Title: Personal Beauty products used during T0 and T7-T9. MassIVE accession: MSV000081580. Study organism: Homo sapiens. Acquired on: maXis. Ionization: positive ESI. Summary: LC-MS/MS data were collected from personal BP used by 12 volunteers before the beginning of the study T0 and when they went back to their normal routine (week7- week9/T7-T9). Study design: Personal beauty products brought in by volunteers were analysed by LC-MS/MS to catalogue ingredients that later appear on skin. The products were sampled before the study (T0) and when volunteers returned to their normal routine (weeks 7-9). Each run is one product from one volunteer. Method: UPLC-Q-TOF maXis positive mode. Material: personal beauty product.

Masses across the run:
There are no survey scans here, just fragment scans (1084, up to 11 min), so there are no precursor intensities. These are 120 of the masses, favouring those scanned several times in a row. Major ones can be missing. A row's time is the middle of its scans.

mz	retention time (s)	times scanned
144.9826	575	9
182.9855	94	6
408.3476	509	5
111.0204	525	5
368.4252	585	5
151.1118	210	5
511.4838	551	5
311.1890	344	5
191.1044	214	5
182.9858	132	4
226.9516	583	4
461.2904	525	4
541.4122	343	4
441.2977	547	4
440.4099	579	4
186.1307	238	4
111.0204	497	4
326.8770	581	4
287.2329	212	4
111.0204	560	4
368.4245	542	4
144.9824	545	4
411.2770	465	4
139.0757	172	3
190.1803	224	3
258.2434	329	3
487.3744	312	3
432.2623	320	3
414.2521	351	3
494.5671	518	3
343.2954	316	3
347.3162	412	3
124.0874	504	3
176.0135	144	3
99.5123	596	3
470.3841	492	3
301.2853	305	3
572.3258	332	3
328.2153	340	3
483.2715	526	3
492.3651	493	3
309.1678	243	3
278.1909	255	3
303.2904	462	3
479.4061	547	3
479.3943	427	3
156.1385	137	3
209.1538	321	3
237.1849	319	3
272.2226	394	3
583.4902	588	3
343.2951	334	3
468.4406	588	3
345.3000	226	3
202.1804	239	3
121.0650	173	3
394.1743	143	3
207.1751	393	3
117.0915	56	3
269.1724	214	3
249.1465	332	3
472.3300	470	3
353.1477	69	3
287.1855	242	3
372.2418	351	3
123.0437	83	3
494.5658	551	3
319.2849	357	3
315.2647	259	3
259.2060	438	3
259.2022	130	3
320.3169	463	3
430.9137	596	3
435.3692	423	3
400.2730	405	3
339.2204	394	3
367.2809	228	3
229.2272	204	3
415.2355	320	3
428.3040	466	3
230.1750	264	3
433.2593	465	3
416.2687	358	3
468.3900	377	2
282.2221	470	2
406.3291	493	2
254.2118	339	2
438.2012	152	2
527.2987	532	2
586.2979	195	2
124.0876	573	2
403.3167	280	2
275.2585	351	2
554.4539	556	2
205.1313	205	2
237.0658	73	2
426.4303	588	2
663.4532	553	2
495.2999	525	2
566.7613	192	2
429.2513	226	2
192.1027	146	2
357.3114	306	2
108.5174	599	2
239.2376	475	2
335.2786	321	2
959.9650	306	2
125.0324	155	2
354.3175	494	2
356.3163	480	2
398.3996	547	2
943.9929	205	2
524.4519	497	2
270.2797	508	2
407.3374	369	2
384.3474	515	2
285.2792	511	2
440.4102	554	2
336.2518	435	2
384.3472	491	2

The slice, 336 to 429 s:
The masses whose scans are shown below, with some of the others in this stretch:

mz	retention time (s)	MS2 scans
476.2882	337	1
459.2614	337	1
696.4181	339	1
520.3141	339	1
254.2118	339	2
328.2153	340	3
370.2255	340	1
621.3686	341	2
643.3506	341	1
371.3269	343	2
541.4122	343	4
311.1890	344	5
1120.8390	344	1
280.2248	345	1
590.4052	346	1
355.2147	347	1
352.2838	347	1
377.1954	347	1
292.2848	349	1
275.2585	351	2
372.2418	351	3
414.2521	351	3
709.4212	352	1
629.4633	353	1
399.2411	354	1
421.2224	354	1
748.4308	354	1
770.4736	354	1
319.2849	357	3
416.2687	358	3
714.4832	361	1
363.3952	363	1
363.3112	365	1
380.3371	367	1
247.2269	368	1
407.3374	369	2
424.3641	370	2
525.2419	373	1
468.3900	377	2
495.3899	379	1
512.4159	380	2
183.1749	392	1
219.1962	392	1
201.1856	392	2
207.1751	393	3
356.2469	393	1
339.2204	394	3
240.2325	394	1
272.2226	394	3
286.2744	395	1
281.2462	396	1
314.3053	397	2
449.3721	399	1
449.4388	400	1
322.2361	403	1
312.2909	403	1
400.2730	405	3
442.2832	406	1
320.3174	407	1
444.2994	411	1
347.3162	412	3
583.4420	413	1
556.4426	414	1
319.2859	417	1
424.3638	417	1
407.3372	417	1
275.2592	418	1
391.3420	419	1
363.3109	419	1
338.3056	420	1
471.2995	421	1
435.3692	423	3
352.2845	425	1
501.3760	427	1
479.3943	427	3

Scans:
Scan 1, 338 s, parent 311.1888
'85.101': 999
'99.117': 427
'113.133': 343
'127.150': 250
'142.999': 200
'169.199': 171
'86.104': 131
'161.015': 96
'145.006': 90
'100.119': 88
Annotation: Tentatively C12-ae1s (tentative), CCCCCCCCCCCCOCCOS(=O)(=O)O or a related isomer (C14H30O5S, [M+H]+). This ion alone may not settle the call. (p = 0.56).
Peak formulas, by exact mass: 113.133: C8H17+; 99.117: C7H15+; 85.101: C6H13+

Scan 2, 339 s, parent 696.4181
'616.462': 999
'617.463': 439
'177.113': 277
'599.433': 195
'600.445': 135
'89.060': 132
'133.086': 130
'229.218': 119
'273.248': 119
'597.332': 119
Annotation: Losses from the precursor: SO3 to 616.462. Low-mass fragments fit 89.060 C4H9O2+. Formula: undetermined. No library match.

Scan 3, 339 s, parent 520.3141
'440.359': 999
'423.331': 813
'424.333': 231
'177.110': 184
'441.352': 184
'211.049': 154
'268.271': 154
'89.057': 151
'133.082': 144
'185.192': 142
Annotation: Losses from the precursor: SO3 to 440.359. Formula: undetermined. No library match.

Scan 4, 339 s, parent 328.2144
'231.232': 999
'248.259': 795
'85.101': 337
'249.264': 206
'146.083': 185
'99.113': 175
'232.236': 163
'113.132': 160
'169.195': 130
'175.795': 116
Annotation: Appears at about the same time as scan 1, and the two masses fit one molecule, C14H30O5S, as [M+H]+ there and [M+NH4]+ here. From this scan alone: Low-mass fragments fit 169.195 C12H25+, 113.132 C8H17+, 85.101 C6H13+. Formula: undetermined. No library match.

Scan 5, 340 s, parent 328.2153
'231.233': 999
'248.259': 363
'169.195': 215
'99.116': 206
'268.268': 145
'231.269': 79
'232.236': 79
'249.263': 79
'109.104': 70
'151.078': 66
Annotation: Appears at about the same time as scan 1, and together they fit one molecule, C14H30O5S, as [M+H]+ there and [M+NH4]+ here. From this scan alone: Losses from the precursor: SO3 to 248.259. Low-mass fragments fit 169.195 C12H25+, 99.116 C7H15+. Formula: undetermined. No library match.

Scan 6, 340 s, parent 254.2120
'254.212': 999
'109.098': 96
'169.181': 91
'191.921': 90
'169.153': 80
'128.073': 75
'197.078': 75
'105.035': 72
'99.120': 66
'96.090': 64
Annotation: Best ion formula, uncertain: C15H28NO2+. May be an in-source fragment.

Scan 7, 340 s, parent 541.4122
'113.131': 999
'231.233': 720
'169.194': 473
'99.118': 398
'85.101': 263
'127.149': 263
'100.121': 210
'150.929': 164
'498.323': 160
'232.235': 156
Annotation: Low-mass fragments fit 169.194 C12H25+, 127.149 C9H19+, 113.131 C8H17+, 99.118 C7H15+, 85.101 C6H13+. Formula: undetermined. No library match.

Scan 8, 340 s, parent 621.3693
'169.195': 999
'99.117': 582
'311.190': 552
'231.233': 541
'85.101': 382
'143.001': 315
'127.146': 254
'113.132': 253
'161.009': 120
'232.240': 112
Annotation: Comes out with scan 1, and the two masses fit one molecule, C14H30O5S, as [M+H]+ there and [2M+H]+ here. The ion is then C28H61O10S2+.
Peak formulas, by exact mass: 311.190: C14H31O5S+; 231.233: C14H31O2+; 169.195: C12H25+; 143.001: C2H7O5S+; 113.132: C8H17+; 99.117: C7H15+; 85.101: C6H13+

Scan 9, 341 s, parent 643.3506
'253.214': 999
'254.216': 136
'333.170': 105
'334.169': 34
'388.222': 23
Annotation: Composition C28H60NaO10S2+; not identified further. (p = 0.96) Class: Organic sulfuric acids and derivatives.

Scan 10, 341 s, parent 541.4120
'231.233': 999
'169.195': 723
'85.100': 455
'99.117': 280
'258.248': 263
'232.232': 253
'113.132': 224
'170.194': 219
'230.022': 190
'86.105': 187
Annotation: Low-mass fragments fit 169.195 C12H25+, 113.132 C8H17+, 99.117 C7H15+, 85.100 C6H13+. Formula: undetermined. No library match.

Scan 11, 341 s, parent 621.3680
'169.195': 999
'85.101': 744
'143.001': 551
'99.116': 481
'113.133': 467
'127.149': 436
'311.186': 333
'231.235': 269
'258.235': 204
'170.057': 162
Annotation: Appears at about the same time as scan 1, and the two masses fit one molecule, C14H30O5S, as [M+H]+ there and [2M+H]+ here. So this ion is probably C28H61O10S2+.
Structure candidates for C14H30O5S [2M+H]+, most likely first: C12-ae1s (tentative), CCCCCCCCCCCCOCCOS(=O)(=O)O (11%); none of these (89%)
Peak formulas, by exact mass: 169.195: C12H25+; 143.001: C2H7O5S+; 127.149: C9H19+; 113.133: C8H17+; 99.116: C7H15+; 85.101: C6H13+

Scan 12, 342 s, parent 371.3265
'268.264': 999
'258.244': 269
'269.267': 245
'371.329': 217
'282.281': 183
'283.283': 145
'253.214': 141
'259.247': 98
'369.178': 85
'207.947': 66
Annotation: Best ion formula, uncertain: C21H43N2O3+. (p = 0.57).
Peak formulas, by exact mass: 371.329: C21H43N2O3+ precursor; 282.281: C18H36NO+ loss of C3H7NO2; 268.264: C17H34NO+; 258.244: C15H32NO2+; 253.214: C16H29O2+

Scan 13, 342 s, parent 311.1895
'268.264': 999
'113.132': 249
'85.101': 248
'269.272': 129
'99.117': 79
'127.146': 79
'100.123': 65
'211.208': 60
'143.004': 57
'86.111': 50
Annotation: Low-mass fragments fit 113.132 C8H17+, 99.117 C7H15+, 85.101 C6H13+. Formula: undetermined. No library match.

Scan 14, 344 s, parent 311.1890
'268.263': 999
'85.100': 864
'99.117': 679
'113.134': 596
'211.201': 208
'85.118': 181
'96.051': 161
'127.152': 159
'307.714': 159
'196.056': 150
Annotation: Low-mass fragments fit 113.134 C8H17+, 99.117 C7H15+, 85.100 C6H13+. Formula: undetermined. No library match.

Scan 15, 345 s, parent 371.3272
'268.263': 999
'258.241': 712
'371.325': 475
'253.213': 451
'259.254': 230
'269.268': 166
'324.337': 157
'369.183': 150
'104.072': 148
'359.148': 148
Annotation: Best ion formula, uncertain: C21H43N2O3+. Some main peaks are unassigned, so the spectrum may be mixed.

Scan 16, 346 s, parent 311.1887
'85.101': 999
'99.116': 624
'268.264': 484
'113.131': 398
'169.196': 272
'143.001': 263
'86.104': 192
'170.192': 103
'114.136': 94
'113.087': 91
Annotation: Low-mass fragments fit 169.196 C12H25+, 99.116 C7H15+, 85.101 C6H13+. Formula: undetermined. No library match.

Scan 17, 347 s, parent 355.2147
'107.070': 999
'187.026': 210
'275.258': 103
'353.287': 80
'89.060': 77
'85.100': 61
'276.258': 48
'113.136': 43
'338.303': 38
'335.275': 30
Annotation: Best ion formula, uncertain: C16H35O6S+. This ion alone may not settle the call. (p = 0.71).
Peak formulas, by exact mass: 275.258: C16H35O3+ loss of SO3; 187.026: C4H11O6S+; 107.070: C4H11O3+; 89.060: C4H9O2+

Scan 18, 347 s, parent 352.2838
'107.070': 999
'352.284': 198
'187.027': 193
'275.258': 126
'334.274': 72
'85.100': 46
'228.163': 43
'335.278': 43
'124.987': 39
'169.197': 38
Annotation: Best ion formula, uncertain: C21H38NO3+. (p = 0.54).
Peak formulas, by exact mass: 352.284: C21H38NO3+ precursor; 334.274: C21H36NO2+ loss of H2O; 275.258: C16H35O3+ loss of C5H3N; 107.070: C4H11O3+; 85.100: C6H13+

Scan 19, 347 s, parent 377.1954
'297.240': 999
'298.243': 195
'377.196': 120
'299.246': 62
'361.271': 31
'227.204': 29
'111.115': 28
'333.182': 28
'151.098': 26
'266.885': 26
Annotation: Likely formula C16H34O6S ([M+Na]+, ion C16H34NaO6S+). This scan alone may not settle the call. (p = 0.71).
Structure candidates for C16H34O6S [M+Na]+, most likely first: 2-(2-dodecoxyethoxy)ethyl hydrogen sulfate, CCCCCCCCCCCCOCCOCCOS(=O)(=O)O (29%); none of these (71%)
Peak formulas, by exact mass: 377.196: C16H34NaO6S+ precursor; 297.240: C16H34NaO3+ loss of SO3

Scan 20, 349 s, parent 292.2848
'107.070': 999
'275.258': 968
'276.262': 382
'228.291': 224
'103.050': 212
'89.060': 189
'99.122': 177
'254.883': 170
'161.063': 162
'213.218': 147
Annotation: Tentatively 2-(2-dodecoxyethoxy)ethanol, CCCCCCCCCCCCOCCOCCO or a related isomer (C16H34O3, [M+NH4]+). (p = 0.63). Class: Organooxygen compounds. This scan alone may not settle the call.
Peak formulas, by exact mass: 275.258: C16H35O3+ loss of NH3; 107.070: C4H11O3+

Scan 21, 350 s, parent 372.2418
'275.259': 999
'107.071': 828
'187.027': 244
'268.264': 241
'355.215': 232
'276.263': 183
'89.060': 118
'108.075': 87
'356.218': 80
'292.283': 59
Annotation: Comes out with scan 19, and the two masses fit one molecule, C16H34O6S, as [M+Na]+ there and [M+NH4]+ here. Tentatively 2-(2-dodecoxyethoxy)ethyl hydrogen sulfate, CCCCCCCCCCCCOCCOCCOS(=O)(=O)O or a related isomer (C16H34O6S, [M+NH4]+). (p = 0.62). Class: Organic sulfuric acids and derivatives.
Peak formulas, by exact mass: 355.215: C16H35O6S+ loss of NH3; 275.259: C16H35O3+ loss of H3NO3S; 187.027: C4H11O6S+; 107.071: C4H11O3+; 89.060: C4H9O2+

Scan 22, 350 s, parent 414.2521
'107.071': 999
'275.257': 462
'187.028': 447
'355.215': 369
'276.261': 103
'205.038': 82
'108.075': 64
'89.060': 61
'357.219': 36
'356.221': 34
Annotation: Likely formula C18H36O7S ([M+NH4]+, ion C18H40NO7S+). (p = 0.87).
Structure candidates for C18H36O7S [M+NH4]+, most likely first: CCCCCCCCCCCCOCCOCCOS(=O)(=O)OC(C)=O (in silico) (16%); none of these (84%)
Peak formulas, by exact mass: 355.215: C16H35O6S+ loss of C2H5NO; 275.257: C16H35O3+; 187.028: C4H11O6S+; 107.071: C4H11O3+; 89.060: C4H9O2+

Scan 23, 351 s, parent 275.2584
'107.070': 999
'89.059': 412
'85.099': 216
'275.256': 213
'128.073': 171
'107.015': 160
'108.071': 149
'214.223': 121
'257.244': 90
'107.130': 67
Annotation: Comes out with scan 20, and the two masses fit one molecule, C16H34O3, as [M+NH4]+ there and [M+H]+ here. Tentatively 2-(2-dodecoxyethoxy)ethanol, CCCCCCCCCCCCOCCOCCO or a related isomer (C16H34O3, [M+H]+). This scan alone may not settle the call. (p = 0.52).
Peak formulas, by exact mass: 275.256: C16H35O3+ precursor; 107.070: C4H11O3+

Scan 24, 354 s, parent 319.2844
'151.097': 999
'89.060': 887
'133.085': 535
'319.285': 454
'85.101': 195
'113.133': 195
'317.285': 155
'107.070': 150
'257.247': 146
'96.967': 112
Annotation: Likely formula C18H38O4 ([M+H]+, ion C18H39O4+). (p = 0.95). Class: Organooxygen compounds.
Peak formulas, by exact mass: 319.285: C18H39O4+ precursor; 257.247: C16H33O2+ loss of C2H6O2; 151.097: C6H15O4+; 113.133: C8H17+; 107.070: C4H11O3+; 85.101: C6H13+

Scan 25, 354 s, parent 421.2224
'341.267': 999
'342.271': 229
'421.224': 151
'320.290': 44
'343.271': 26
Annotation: [M+Na]+ of C18H38O7S; probably 2-[2-(2-dodecoxyethoxy)ethoxy]ethyl hydrogen sulfate, CCCCCCCCCCCCOCCOCCOCCOS(=O)(=O)O or a near isomer. (p = 0.71).
Peak formulas, by exact mass: 421.224: C18H38NaO7S+ precursor; 341.267: C18H38NaO4+ loss of SO3

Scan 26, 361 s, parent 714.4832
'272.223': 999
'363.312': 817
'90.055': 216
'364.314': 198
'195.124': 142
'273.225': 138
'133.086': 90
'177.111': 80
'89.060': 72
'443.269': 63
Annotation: Low-mass fragments fit 90.055 C3H8NO2+, 89.060 C4H9O2+. Formula: undetermined. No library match.

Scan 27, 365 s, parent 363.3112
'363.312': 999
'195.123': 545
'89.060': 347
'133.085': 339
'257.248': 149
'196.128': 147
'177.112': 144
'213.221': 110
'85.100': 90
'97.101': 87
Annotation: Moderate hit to 3,6,9,12-Tetraoxatetracosan-1-ol, CCCCCCCCCCCCOCCOCCOCCOCCO; C20H42O5 as [M+H]+. The formula is firmer than the structure. The spectrum does not place double bonds or branches.
Peak formulas, by exact mass: 363.312: C20H43O5+ precursor; 257.248: C16H33O2+; 213.221: C14H29O+; 195.123: C8H19O5+

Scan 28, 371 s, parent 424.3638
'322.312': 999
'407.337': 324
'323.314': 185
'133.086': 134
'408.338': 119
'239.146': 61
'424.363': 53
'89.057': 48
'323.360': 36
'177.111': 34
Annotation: Best ion formula, uncertain: C22H50NO6+. This scan alone may not settle the call. (p = 0.72).
Peak formulas, by exact mass: 424.363: C22H50NO6+ precursor; 407.337: C22H47O6+ loss of NH3; 322.312: C21H40NO+

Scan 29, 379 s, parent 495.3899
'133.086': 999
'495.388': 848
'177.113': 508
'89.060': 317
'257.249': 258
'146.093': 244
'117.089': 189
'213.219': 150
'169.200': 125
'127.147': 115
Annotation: Likely formula C26H54O8 ([M+H]+, ion C26H55O8+). (p = 0.93). Class: Organooxygen compounds.
Peak formulas, by exact mass: 495.388: C26H55O8+ precursor; 257.249: C16H33O2+; 213.219: C14H29O+; 177.113: C8H17O4+; 133.086: C6H13O3+; 127.147: C9H19+; 89.060: C4H9O2+

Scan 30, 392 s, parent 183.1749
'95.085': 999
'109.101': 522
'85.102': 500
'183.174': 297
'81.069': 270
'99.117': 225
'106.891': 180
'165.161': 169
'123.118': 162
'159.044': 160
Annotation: Composition C12H23O+; not identified further. (p = 1.00).
Peak formulas, by exact mass: 183.174: C12H23O+ precursor; 109.101: C8H13+ loss of C4H10O; 99.117: C7H15+ loss of C5H8O; 95.085: C7H11+ loss of C5H12O; 85.102: C6H13+ loss of C6H10O; 81.069: C6H9+

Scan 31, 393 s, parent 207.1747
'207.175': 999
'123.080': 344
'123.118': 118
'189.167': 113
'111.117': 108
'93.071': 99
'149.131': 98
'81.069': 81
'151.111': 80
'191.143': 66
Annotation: Composition C14H23O+; not identified further. (p = 1.00).
Structure candidates for C14H22O [M+H]+, most likely first: CC(=O)C(C)=CC1C(C)=CCCC1(C)C (23%); delta-Methylionone, CC(=O)C(C)=CC1=C(C)CCCC1(C)C (10%); 1-(2,6,6-Trimethyl-1-cyclohexen-1-yl)-1-penten-3-one, CCC(=O)C=CC1=C(C)CCCC1(C)C (6%); none of these (61%)
Peak formulas, by exact mass: 207.175: C14H23O+ precursor; 191.143: C13H19O+ loss of CH4; 151.111: C10H15O+ loss of C4H8; 149.131: C11H17+ loss of C3H6O; 123.118: C9H15+ loss of C5H8O; 123.080: C8H11O+ loss of C6H12; 111.117: C8H15+ loss of C6H8O; 93.071: C7H9+; 81.069: C6H9+

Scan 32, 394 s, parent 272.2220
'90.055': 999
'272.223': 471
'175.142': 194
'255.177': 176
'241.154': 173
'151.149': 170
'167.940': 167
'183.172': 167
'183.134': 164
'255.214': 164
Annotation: Likely formula C15H29NO3 ([M+H]+, ion C15H30NO3+).

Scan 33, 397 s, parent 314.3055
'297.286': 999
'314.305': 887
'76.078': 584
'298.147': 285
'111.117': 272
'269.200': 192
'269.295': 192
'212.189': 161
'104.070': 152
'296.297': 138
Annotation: Best ion formula, uncertain: C19H40NO2+. Some main peaks are unassigned, so the spectrum may be mixed.

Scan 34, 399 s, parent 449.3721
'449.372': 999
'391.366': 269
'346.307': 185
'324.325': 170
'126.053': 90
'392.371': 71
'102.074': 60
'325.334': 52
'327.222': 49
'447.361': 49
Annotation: Best ion formula, uncertain: C25H50N2NaO3+. This scan alone may not settle the call.

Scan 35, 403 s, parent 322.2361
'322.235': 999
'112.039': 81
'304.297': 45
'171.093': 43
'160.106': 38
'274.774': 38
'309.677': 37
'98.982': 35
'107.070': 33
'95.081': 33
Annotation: Low-mass fragments fit 112.039 C5H6NO2+, 107.070 C4H11O3+. Formula: undetermined. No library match.

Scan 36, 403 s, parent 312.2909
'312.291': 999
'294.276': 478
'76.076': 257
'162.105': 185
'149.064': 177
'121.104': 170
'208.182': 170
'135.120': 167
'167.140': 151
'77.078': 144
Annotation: Best ion formula, uncertain: C19H38NO2+.

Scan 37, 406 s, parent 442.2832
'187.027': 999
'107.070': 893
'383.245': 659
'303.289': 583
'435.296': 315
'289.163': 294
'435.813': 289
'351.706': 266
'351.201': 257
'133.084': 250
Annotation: Low-mass fragments fit 107.070 C4H11O3+. Formula: undetermined. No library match.

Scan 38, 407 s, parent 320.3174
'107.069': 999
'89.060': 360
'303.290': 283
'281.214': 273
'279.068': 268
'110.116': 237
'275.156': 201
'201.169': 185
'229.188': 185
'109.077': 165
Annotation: Losses from the precursor: NH3 to 303.290. Low-mass fragments fit 109.077 C6H9N2+, 107.069 C4H11O3+, 89.060 C4H9O2+. Possible markers: 89.060 (polyethylene glycol unit). Formula: undetermined. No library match.

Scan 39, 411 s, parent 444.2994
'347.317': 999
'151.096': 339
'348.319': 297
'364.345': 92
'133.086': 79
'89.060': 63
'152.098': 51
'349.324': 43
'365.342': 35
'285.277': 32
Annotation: Likely formula C20H42O7S ([M+NH4]+, ion C20H46NO7S+). (p = 0.96). Class: Organic sulfuric acids and derivatives.
Structure candidates for C20H42O7S [M+NH4]+, most likely first: 2-[2-(2-tetradecoxyethoxy)ethoxy]ethyl hydrogen sulfate, CCCCCCCCCCCCCCOCCOCCOCCOS(=O)(=O)O (50%); none of these (50%)
Peak formulas, by exact mass: 347.317: C20H43O4+ loss of H3NO3S; 151.096: C6H15O4+; 133.086: C6H13O3+; 89.060: C4H9O2+

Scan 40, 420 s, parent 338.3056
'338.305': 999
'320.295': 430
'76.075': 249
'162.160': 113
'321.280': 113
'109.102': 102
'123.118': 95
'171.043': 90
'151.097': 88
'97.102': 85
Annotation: Composition C21H40NO2+; not identified further. (p = 0.97).
Structure candidates for C21H39NO2 [M+H]+, most likely first: N-(3-hydroxypropyl)octadeca-9,12-dienamide, CCCCCC=CCC=CCCCCCCCC(=O)NCCCO (13%); none of these (87%)
Peak formulas, by exact mass: 338.305: C21H40NO2+ precursor; 321.280: C21H37O2+ loss of NH3; 320.295: C21H38NO+ loss of H2O; 109.102: C8H13+; 97.102: C7H13+; 76.075: C3H10NO+

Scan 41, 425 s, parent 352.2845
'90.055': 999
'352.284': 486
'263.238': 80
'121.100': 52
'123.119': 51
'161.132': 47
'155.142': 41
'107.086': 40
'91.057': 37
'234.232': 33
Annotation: Likely formula C21H37NO3 ([M+H]+, ion C21H38NO3+). (p = 0.86). Class: Carboxylic acids and derivatives.
Peak formulas, by exact mass: 352.284: C21H38NO3+ precursor; 263.238: C18H31O+ loss of C3H7NO2; 161.132: C12H17+; 155.142: C10H19O+; 121.100: C9H13+; 90.055: C3H8NO2+

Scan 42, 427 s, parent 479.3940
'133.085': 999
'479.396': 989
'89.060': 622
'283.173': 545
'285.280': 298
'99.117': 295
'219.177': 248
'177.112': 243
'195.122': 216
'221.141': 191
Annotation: Likely formula C26H54O7 ([M+H]+, ion C26H55O7+). (p = 0.93). Class: Organooxygen compounds.
Structure candidates for C26H54O7 [M+H]+, most likely first: 3,6,9,12,15,18-Hexaoxadotriacontan-1-ol, CCCCCCCCCCCCCCOCCOCCOCCOCCOCCOCCO (38%); none of these (62%)
Peak formulas, by exact mass: 479.396: C26H55O7+ precursor; 285.280: C18H37O2+; 283.173: C12H27O7+; 195.122: C8H19O5+; 99.117: C7H15+

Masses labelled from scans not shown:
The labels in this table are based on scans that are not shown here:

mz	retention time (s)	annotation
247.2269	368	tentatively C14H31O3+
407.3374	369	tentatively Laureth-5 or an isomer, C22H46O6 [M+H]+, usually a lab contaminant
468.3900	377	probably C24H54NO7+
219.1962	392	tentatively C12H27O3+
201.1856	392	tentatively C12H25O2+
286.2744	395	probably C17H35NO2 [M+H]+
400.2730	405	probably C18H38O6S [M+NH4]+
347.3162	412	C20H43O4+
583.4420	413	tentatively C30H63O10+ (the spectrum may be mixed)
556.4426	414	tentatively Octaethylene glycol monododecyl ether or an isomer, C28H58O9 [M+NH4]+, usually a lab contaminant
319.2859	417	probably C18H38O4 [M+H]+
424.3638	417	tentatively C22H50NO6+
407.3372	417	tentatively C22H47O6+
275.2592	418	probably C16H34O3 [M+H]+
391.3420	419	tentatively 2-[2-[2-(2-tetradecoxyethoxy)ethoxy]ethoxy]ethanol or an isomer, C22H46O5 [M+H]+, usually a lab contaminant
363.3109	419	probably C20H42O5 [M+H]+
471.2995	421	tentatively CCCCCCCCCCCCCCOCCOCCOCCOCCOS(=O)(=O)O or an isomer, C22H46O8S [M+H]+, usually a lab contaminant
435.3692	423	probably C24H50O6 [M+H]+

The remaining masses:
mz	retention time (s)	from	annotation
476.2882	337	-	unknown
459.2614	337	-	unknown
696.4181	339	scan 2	unknown
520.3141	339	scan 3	unknown
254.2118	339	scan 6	tentatively C15H28NO2+
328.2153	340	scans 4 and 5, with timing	probably [M+NH4]+ of the molecule that gives 311.1890 (tentatively C12-ae1s (tentative) or an isomer), usually a lab contaminant
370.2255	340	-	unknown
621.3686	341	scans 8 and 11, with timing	probably [2M+H]+ of the molecule that gives 311.1890 (tentatively C12-ae1s (tentative) or an isomer), usually a lab contaminant
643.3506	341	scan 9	C28H60NaO10S2+
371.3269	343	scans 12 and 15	tentatively C21H43N2O3+
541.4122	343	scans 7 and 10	unknown
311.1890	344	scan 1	tentatively C12-ae1s (tentative) or an isomer, C14H30O5S [M+H]+, usually a lab contaminant
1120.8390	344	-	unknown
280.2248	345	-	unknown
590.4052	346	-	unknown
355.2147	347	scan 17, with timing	probably [M+H]+ of the molecule that gives 372.2418 (tentatively 2-(2-dodecoxyethoxy)ethyl hydrogen sulfate or an isomer), usually a lab contaminant
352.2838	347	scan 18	tentatively C21H38NO3+
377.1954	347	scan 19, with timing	probably [M+Na]+ of the molecule that gives 372.2418 (tentatively 2-(2-dodecoxyethoxy)ethyl hydrogen sulfate or an isomer), usually a lab contaminant
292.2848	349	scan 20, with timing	probably [M+NH4]+ of the molecule that gives 275.2585 (tentatively 2-(2-dodecoxyethoxy)ethanol or an isomer), usually a lab contaminant
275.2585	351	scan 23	tentatively 2-(2-dodecoxyethoxy)ethanol or an isomer, C16H34O3 [M+H]+, usually a lab contaminant
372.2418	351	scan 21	tentatively 2-(2-dodecoxyethoxy)ethyl hydrogen sulfate or an isomer, C16H34O6S [M+NH4]+, usually a lab contaminant
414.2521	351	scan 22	probably C18H36O7S [M+NH4]+
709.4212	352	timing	probably [2M+H]+ of the molecule that gives 372.2418 (tentatively 2-(2-dodecoxyethoxy)ethyl hydrogen sulfate or an isomer), usually a lab contaminant
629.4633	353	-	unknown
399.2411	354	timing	probably [M+H]+ of the molecule that gives 421.2224 (C18H38O7S), usually a lab contaminant
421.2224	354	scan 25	likely 2-[2-(2-dodecoxyethoxy)ethoxy]ethyl hydrogen sulfate or an isomer, C18H38O7S [M+Na]+, usually a lab contaminant
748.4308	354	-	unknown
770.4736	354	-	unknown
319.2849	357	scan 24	probably C18H38O4 [M+H]+
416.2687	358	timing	probably [M+NH4]+ of the molecule that gives 421.2224 (C18H38O7S), usually a lab contaminant
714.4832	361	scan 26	unknown
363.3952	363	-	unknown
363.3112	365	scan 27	tentatively 3,6,9,12-Tetraoxatetracosan-1-ol or an isomer, C20H42O5 [M+H]+, usually a lab contaminant
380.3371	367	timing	probably [M+NH4]+ of the molecule that gives 363.3112 (tentatively 3,6,9,12-Tetraoxatetracosan-1-ol or an isomer), usually a lab contaminant
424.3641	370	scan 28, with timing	probably [M+NH4]+ of the molecule that gives 407.3374 (tentatively Laureth-5 or an isomer), usually a lab contaminant
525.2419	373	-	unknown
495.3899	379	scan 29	probably C26H54O8 [M+H]+
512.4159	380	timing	probably [M+NH4]+ of the molecule that gives 495.3899 (C26H54O8)
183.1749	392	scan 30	C12H23O+
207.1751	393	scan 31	C14H23O+
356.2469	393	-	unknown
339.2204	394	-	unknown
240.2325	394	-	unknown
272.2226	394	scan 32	probably C15H29NO3 [M+H]+
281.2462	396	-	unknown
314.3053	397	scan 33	tentatively C19H40NO2+ (the spectrum may be mixed)
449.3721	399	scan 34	tentatively C25H50N2NaO3+
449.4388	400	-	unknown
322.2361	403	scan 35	unknown
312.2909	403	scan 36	tentatively C19H38NO2+
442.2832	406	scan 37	unknown
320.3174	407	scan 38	unknown
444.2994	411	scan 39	probably C20H42O7S [M+NH4]+
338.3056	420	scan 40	C21H40NO2+
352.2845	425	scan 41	probably C21H37NO3 [M+H]+
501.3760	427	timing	probably [M+Na]+ of the molecule that gives 479.3943 (C26H54O7)
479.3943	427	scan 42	probably C26H54O7 [M+H]+

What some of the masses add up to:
- At 344 s, 3 masses probably come from one molecule, tentatively C12-ae1s (tentative) or an isomer (C14H30O5S), usually a lab contaminant: 311.1890 [M+H]+, 328.2153 [M+NH4]+ and 621.3686 [2M+H]+.
- At 351 s, 2 masses probably come from one molecule, tentatively 2-(2-dodecoxyethoxy)ethanol or an isomer (C16H34O3), usually a lab contaminant: 275.2585 [M+H]+ and 292.2848 [M+NH4]+.
- At 351 s, 4 masses probably come from one molecule, tentatively 2-(2-dodecoxyethoxy)ethyl hydrogen sulfate or an isomer (C16H34O6S), usually a lab contaminant: 372.2418 [M+NH4]+, 355.2147 [M+H]+, 377.1954 [M+Na]+ and 709.4212 [2M+H]+.
- At 354 s, 3 masses probably come from one molecule, likely 2-[2-(2-dodecoxyethoxy)ethoxy]ethyl hydrogen sulfate or an isomer (C18H38O7S), usually a lab contaminant: 421.2224 [M+Na]+, 399.2411 [M+H]+ and 416.2687 [M+NH4]+.
- At 365 s, 2 masses probably come from one molecule, tentatively 3,6,9,12-Tetraoxatetracosan-1-ol or an isomer (C20H42O5), usually a lab contaminant: 363.3112 [M+H]+ and 380.3371 [M+NH4]+.
- At 369 s, 2 masses probably come from one molecule, tentatively Laureth-5 or an isomer (C22H46O6), usually a lab contaminant: 407.3374 [M+H]+ and 424.3641 [M+NH4]+.
- At 379 s, 2 masses probably come from one molecule, C26H54O8: 495.3899 [M+H]+ and 512.4159 [M+NH4]+.
- At 427 s, 2 masses probably come from one molecule, C26H54O7: 479.3943 [M+H]+ and 501.3760 [M+Na]+.